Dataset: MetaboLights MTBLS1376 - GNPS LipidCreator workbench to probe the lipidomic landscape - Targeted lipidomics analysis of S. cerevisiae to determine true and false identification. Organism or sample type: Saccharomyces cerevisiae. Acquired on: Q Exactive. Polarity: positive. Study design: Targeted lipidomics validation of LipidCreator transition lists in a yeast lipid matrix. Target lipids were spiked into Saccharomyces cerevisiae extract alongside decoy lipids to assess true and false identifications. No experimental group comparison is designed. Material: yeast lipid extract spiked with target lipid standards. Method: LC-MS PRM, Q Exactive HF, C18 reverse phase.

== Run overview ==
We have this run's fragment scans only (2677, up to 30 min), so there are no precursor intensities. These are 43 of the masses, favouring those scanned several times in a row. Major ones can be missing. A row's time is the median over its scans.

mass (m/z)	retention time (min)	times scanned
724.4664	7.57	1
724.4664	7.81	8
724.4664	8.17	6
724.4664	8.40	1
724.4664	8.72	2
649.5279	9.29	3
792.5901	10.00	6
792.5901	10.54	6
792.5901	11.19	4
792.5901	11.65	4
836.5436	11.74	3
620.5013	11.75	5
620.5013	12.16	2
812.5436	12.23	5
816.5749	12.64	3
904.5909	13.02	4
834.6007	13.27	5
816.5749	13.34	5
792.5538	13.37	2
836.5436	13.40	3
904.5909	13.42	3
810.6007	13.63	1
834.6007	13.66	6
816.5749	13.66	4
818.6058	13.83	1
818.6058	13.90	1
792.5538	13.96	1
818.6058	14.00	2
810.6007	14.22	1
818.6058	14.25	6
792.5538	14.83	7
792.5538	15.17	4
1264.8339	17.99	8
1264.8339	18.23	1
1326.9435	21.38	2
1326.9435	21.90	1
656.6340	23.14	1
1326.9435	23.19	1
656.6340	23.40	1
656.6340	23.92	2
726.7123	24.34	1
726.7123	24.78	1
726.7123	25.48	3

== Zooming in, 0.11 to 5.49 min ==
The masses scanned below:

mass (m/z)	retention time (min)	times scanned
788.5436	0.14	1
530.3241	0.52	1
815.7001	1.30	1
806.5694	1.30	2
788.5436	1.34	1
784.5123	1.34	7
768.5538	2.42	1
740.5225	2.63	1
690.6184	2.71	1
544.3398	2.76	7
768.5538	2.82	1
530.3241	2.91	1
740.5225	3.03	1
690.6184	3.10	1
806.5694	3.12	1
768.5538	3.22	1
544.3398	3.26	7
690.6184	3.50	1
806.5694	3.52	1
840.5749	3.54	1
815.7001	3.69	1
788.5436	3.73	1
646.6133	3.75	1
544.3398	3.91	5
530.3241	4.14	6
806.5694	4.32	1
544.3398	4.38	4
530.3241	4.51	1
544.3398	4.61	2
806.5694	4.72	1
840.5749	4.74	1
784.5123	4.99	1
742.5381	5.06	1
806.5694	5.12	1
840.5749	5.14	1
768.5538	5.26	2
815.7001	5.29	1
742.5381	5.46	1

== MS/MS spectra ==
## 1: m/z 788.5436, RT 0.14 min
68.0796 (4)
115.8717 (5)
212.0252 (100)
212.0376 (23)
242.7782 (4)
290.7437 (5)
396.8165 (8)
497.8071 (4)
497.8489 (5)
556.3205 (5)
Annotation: Best ion formula, uncertain: C42H79NO10P+. Confidence 0.71. Likely class: Glycerophospholipids.

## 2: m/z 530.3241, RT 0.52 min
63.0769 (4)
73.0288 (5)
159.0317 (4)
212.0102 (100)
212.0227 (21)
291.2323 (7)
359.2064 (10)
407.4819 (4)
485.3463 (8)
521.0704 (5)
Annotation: Candidate ion formulas, none certain: C27H49NO7P+, score 0.38. Small ions: 73.0288 C3H5O2+.

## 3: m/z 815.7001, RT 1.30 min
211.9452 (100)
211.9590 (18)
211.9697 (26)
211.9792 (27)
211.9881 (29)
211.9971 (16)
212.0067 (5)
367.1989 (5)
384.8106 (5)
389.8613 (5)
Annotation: Best ion formula, uncertain: C47H96N2O6P+. Some main peaks are unassigned, so the spectrum may be mixed.

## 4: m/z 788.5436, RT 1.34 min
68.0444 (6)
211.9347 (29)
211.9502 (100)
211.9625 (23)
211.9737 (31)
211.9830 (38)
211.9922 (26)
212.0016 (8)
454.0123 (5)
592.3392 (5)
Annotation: Best ion formula, uncertain: C42H79NO10P+.

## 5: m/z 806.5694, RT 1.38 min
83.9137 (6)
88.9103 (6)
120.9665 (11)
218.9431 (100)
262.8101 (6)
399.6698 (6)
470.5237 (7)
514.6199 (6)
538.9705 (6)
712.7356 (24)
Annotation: Best ion formula, uncertain: C46H81NO8P+. Some main peaks are unassigned, so the spectrum may be mixed.

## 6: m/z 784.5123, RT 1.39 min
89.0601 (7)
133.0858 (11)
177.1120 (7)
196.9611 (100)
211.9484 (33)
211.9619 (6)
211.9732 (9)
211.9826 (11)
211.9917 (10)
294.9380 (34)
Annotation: Small ions: 133.0858 C6H13O3+, 89.0601 C4H9O2+.

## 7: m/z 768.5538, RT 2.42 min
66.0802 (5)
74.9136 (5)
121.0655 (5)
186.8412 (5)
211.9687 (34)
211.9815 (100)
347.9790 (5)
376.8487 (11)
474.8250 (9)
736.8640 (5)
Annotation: Best ion formula, uncertain: C43H79NO8P+. This scan alone may not settle the call.

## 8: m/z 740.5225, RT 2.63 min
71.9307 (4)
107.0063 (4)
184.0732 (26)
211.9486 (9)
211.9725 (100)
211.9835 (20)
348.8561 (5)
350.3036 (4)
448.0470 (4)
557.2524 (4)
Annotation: Ion C41H75NO8P+, likely [M+H]+ of C41H74NO8P; structure open. Confidence 0.90. Likely class: Glycerophospholipids.
Fragment ions: m/z 184.0732 C5H15NO4P+

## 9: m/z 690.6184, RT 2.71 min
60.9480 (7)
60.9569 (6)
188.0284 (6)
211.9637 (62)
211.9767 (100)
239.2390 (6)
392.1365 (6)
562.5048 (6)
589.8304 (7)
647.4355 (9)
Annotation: Likely inorganic or metal-containing ion. Confidence 0.65.

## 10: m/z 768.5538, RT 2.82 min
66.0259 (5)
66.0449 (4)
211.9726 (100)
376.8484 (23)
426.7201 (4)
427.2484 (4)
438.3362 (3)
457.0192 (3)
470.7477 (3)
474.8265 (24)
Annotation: Best ion formula, uncertain: C43H79NO8P+. Confidence 0.59.

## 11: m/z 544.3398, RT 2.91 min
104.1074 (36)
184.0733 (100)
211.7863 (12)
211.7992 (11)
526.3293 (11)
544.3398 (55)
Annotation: Lipid: LPC 20:4 (C28H50NO7P, [M+H]+).
Fragment ions: m/z 544.3398 precursor; m/z 526.3293 C28H49NO6P+ (loss of H2O); m/z 184.0733 C5H15NO4P+; m/z 104.1074 C5H14NO+

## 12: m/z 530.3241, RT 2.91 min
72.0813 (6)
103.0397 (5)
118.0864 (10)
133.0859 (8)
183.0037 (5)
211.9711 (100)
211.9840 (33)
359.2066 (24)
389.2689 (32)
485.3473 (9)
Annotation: Small ions: 133.0859 C6H13O3+, 118.0864 C5H12NO2+.

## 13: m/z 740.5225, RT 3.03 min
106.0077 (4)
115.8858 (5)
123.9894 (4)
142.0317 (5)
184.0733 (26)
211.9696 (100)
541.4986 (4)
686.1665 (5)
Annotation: The ion is C41H75NO8P+. This scan alone may not settle the call.

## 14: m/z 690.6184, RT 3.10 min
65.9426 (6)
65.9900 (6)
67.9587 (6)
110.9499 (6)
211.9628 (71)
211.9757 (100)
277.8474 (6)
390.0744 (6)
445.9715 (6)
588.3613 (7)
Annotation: Likely inorganic or metal-containing ion. Confidence 0.65.

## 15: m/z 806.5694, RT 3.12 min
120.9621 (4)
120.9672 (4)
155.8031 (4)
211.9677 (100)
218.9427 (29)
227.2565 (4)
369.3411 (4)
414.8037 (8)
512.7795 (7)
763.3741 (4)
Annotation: Best ion formula, uncertain: C46H81NO8P+. Some main peaks are unassigned, so the spectrum may be mixed.

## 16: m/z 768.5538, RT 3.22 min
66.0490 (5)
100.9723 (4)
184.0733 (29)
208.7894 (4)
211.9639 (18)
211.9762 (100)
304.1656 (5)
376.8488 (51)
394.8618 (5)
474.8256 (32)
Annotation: Best ion formula, uncertain: C43H79NO8P+.

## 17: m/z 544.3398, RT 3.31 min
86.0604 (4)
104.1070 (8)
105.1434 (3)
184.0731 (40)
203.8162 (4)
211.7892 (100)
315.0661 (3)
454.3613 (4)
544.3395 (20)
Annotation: Fragments are those of a lysophosphatidylcholine. Mass fits LPC 20:4, C28H50NO7P, as [M+H]+. Double-bond position and branching are not determined.
Fragment ions: m/z 544.3395 precursor; m/z 184.0731 C5H15NO4P+; m/z 104.1070 C5H14NO+; m/z 86.0604 C4H8NO+

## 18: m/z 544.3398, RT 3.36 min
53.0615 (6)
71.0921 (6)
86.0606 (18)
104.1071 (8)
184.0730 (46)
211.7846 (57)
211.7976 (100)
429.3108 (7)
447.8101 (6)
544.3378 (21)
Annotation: Level 3: LPC 20:4 | C28H50NO7P | [M+H]+.
Fragment ions: m/z 544.3378 precursor; m/z 184.0730 C5H15NO4P+; m/z 104.1071 C5H14NO+; m/z 86.0606 C4H8NO+

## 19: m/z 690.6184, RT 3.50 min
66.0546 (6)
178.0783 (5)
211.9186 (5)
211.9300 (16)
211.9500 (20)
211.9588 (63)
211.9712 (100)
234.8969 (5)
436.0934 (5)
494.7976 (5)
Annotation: Likely inorganic or metal-containing ion. Confidence 0.80.

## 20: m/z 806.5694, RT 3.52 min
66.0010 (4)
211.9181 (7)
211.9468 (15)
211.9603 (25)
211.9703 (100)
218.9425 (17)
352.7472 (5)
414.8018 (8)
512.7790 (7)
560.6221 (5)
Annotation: Best ion formula, uncertain: C46H81NO8P+.

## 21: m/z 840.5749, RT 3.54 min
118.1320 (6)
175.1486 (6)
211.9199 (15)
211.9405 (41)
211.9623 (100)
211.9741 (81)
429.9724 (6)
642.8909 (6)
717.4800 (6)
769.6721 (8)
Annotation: Best ion formula, uncertain: C46H83NO10P+. Some main peaks are unassigned, so the spectrum may be mixed.

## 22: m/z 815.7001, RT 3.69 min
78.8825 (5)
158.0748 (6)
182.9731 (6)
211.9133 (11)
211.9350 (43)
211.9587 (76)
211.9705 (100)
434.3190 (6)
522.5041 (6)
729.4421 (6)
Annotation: Best ion formula, uncertain: C47H96N2O6P+. Some main peaks are unassigned, so the spectrum may be mixed.

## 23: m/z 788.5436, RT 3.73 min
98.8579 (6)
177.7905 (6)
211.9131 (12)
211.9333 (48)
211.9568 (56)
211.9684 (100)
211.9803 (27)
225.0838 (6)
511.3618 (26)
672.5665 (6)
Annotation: Best ion formula, uncertain: C42H79NO10P+. This scan alone may not settle the call.

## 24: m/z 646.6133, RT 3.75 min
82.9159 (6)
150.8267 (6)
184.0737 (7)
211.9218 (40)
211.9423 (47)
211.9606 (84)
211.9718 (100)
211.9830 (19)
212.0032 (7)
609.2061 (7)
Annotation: Likely inorganic or metal-containing ion. Confidence 0.80.

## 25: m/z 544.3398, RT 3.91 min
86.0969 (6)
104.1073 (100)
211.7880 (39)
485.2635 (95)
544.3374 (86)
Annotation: Probably LPC 20:4, C28H50NO7P, as [M+H]+.

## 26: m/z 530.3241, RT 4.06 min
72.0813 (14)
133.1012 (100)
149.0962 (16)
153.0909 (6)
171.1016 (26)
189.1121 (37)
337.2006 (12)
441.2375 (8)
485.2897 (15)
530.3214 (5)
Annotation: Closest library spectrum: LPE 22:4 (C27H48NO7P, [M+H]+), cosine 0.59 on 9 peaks; too weak to name it. Candidate ion formulas, none certain: C27H49NO7P+, score 0.74. The first would be C27H48NO7P as [M+H]+. Under C27H49NO7P+: assigned product ions: 189.1121 C9H17O4+, 171.1016 C9H15O3+, 153.0909 C9H13O2+, 149.0962 C10H13O+, 133.1012 C10H13+, 72.0813 C4H10N+.

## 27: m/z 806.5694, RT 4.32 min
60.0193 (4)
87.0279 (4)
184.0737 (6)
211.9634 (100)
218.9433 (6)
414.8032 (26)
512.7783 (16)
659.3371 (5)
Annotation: Best ion formula, uncertain: C46H81NO8P+. Some main peaks are unassigned, so the spectrum may be mixed.

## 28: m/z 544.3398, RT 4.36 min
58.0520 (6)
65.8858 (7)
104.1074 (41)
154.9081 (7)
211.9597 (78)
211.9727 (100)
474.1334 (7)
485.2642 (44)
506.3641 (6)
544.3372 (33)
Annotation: Best ion formula, uncertain: C28H51NO7P+. This scan alone may not settle the call.

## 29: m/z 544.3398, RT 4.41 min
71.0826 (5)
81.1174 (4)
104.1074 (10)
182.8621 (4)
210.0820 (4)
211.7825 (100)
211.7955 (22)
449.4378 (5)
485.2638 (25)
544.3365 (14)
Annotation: Best ion formula, uncertain: C28H51NO7P+. This scan alone may not settle the call. Some main peaks are unassigned, so the spectrum may be mixed.

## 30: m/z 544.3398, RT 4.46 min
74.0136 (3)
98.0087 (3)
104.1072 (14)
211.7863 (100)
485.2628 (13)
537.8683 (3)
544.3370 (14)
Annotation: Best ion formula, uncertain: C28H51NO7P+. This scan alone may not settle the call. Some main peaks are unassigned, so the spectrum may be mixed.

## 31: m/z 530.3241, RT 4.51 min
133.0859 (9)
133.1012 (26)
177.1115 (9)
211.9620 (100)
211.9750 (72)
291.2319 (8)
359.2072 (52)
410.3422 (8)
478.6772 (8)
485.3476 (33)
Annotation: Small ions: 133.1012 C10H13+, 133.0859 C6H13O3+.

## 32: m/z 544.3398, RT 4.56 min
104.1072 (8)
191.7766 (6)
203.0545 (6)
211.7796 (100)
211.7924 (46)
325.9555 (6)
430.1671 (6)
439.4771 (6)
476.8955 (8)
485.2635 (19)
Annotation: Best ion formula, uncertain: C28H51NO7P+. This scan alone may not settle the call. Some main peaks are unassigned, so the spectrum may be mixed.

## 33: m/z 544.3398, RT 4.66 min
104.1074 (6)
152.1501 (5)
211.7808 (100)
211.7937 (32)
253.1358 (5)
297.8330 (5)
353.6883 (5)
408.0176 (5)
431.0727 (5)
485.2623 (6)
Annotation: Best ion formula, uncertain: C28H51NO7P+. This scan alone may not settle the call. Some main peaks are unassigned, so the spectrum may be mixed.

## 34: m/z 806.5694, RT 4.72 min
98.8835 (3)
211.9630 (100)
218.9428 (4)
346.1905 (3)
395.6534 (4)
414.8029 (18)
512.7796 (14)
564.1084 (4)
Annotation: Best ion formula, uncertain: C46H81NO8P+. Some main peaks are unassigned, so the spectrum may be mixed.

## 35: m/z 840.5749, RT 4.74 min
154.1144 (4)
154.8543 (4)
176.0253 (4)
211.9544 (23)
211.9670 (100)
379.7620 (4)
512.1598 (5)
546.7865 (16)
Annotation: Best ion formula, uncertain: C46H83NO10P+.

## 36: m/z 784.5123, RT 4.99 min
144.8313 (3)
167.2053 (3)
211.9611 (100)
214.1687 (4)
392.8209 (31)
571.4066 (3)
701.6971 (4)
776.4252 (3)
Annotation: Best ion formula, uncertain: C42H75NO10P+.

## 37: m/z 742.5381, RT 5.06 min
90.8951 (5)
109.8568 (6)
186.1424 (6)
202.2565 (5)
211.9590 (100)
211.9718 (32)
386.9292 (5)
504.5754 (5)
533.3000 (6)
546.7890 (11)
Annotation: Candidate ion formulas, none certain: C41H77NO8P+, score 0.12.

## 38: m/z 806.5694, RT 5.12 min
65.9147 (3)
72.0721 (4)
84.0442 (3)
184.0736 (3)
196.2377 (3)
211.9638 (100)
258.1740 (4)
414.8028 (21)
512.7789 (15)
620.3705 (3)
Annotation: Best ion formula, uncertain: C46H81NO8P+. Some main peaks are unassigned, so the spectrum may be mixed.

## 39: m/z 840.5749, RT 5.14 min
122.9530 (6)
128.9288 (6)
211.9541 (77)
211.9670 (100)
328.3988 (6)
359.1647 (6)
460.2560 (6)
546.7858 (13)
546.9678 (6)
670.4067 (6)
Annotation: Best ion formula, uncertain: C46H83NO10P+.

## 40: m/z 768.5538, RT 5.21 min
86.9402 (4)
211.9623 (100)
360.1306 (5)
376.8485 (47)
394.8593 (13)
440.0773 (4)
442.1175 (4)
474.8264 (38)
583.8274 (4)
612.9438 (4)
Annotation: Best ion formula, uncertain: C43H79NO8P+. This scan alone may not settle the call. Some main peaks are unassigned, so the spectrum may be mixed.

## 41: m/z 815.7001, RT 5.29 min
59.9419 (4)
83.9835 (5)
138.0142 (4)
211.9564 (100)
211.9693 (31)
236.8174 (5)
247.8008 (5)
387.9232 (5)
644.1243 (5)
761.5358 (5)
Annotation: Best ion formula, uncertain: C47H96N2O6P+. Some main peaks are unassigned, so the spectrum may be mixed.

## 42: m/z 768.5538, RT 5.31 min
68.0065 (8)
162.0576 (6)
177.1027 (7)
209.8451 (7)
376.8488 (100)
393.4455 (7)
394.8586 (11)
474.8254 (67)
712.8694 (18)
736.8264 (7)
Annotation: Best ion formula, uncertain: C43H79NO8P+. This scan alone may not settle the call. Some main peaks are unassigned, so the spectrum may be mixed.

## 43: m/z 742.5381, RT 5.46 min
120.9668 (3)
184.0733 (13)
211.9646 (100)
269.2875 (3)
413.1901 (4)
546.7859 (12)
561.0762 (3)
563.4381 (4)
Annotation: Best ion formula, uncertain: C41H77NO8P+. This scan alone may not settle the call. Some main peaks are unassigned, so the spectrum may be mixed.

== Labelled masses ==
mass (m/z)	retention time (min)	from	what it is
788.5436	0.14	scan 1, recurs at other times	tentatively C42H79NO10P+ (perhaps background, or a peak's tail)
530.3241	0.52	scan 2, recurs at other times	unassigned (perhaps background, or a peak's tail)
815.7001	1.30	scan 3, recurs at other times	tentatively C47H96N2O6P+ (the spectrum may be mixed) (perhaps background, or a peak's tail)
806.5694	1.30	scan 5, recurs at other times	tentatively C46H81NO8P+ (the spectrum may be mixed) (perhaps background, or a peak's tail)
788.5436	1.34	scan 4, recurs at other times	tentatively C42H79NO10P+ (perhaps background, or a peak's tail)
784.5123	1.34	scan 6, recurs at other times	unassigned (perhaps background, or a peak's tail)
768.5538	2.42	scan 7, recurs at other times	tentatively C43H79NO8P+ (perhaps background, or a peak's tail)
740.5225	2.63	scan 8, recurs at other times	probably C41H74NO8P [M+H]+ (perhaps background, or a peak's tail)
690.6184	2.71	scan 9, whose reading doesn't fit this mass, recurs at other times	unassigned (perhaps background, or a peak's tail)
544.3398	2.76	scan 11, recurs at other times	LPC 20:4, C28H50NO7P [M+H]+ (perhaps background, or a peak's tail)
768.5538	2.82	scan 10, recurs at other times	tentatively C43H79NO8P+ (perhaps background, or a peak's tail)
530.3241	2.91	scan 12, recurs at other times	unassigned (perhaps background, or a peak's tail)
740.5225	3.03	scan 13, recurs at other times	probably C41H75NO8P+ (perhaps background, or a peak's tail)
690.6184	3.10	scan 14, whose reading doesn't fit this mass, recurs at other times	unassigned (perhaps background, or a peak's tail)
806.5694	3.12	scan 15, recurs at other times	tentatively C46H81NO8P+ (the spectrum may be mixed) (perhaps background, or a peak's tail)
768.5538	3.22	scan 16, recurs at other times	tentatively C43H79NO8P+ (perhaps background, or a peak's tail)
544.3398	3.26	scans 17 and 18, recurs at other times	LPC 20:4, C28H50NO7P [M+H]+ (perhaps background, or a peak's tail)
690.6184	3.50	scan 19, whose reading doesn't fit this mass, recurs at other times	unassigned (perhaps background, or a peak's tail)
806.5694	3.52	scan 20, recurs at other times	tentatively C46H81NO8P+ (perhaps background, or a peak's tail)
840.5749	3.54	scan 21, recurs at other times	tentatively C46H83NO10P+ (the spectrum may be mixed) (perhaps background, or a peak's tail)
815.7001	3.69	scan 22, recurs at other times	tentatively C47H96N2O6P+ (the spectrum may be mixed) (perhaps background, or a peak's tail)
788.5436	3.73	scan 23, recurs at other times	tentatively C42H79NO10P+ (perhaps background, or a peak's tail)
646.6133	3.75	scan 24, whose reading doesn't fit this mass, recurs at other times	unassigned (perhaps background, or a peak's tail)
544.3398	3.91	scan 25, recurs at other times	likely LPC 20:4, C28H50NO7P [M+H]+ (perhaps background, or a peak's tail)
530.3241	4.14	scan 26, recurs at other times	unassigned (perhaps background, or a peak's tail)
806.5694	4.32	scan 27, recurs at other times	tentatively C46H81NO8P+ (the spectrum may be mixed) (perhaps background, or a peak's tail)
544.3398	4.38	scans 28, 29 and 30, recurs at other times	tentatively C28H51NO7P+ (perhaps background, or a peak's tail)
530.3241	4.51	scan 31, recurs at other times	unassigned (perhaps background, or a peak's tail)
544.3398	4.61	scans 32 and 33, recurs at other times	tentatively C28H51NO7P+ (the spectrum may be mixed) (perhaps background, or a peak's tail)
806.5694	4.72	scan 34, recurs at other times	tentatively C46H81NO8P+ (the spectrum may be mixed) (perhaps background, or a peak's tail)
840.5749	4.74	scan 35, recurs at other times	tentatively C46H83NO10P+ (perhaps background, or a peak's tail)
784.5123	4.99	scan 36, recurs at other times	tentatively C42H75NO10P+ (perhaps background, or a peak's tail)
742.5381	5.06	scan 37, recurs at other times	unassigned (perhaps background, or a peak's tail)
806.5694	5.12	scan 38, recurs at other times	tentatively C46H81NO8P+ (the spectrum may be mixed) (perhaps background, or a peak's tail)
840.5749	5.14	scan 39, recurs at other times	tentatively C46H83NO10P+ (perhaps background, or a peak's tail)
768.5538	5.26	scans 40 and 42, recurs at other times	tentatively C43H79NO8P+ (the spectrum may be mixed) (perhaps background, or a peak's tail)
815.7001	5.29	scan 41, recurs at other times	tentatively C47H96N2O6P+ (the spectrum may be mixed) (perhaps background, or a peak's tail)
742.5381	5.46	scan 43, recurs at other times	tentatively C41H77NO8P+ (the spectrum may be mixed) (perhaps background, or a peak's tail)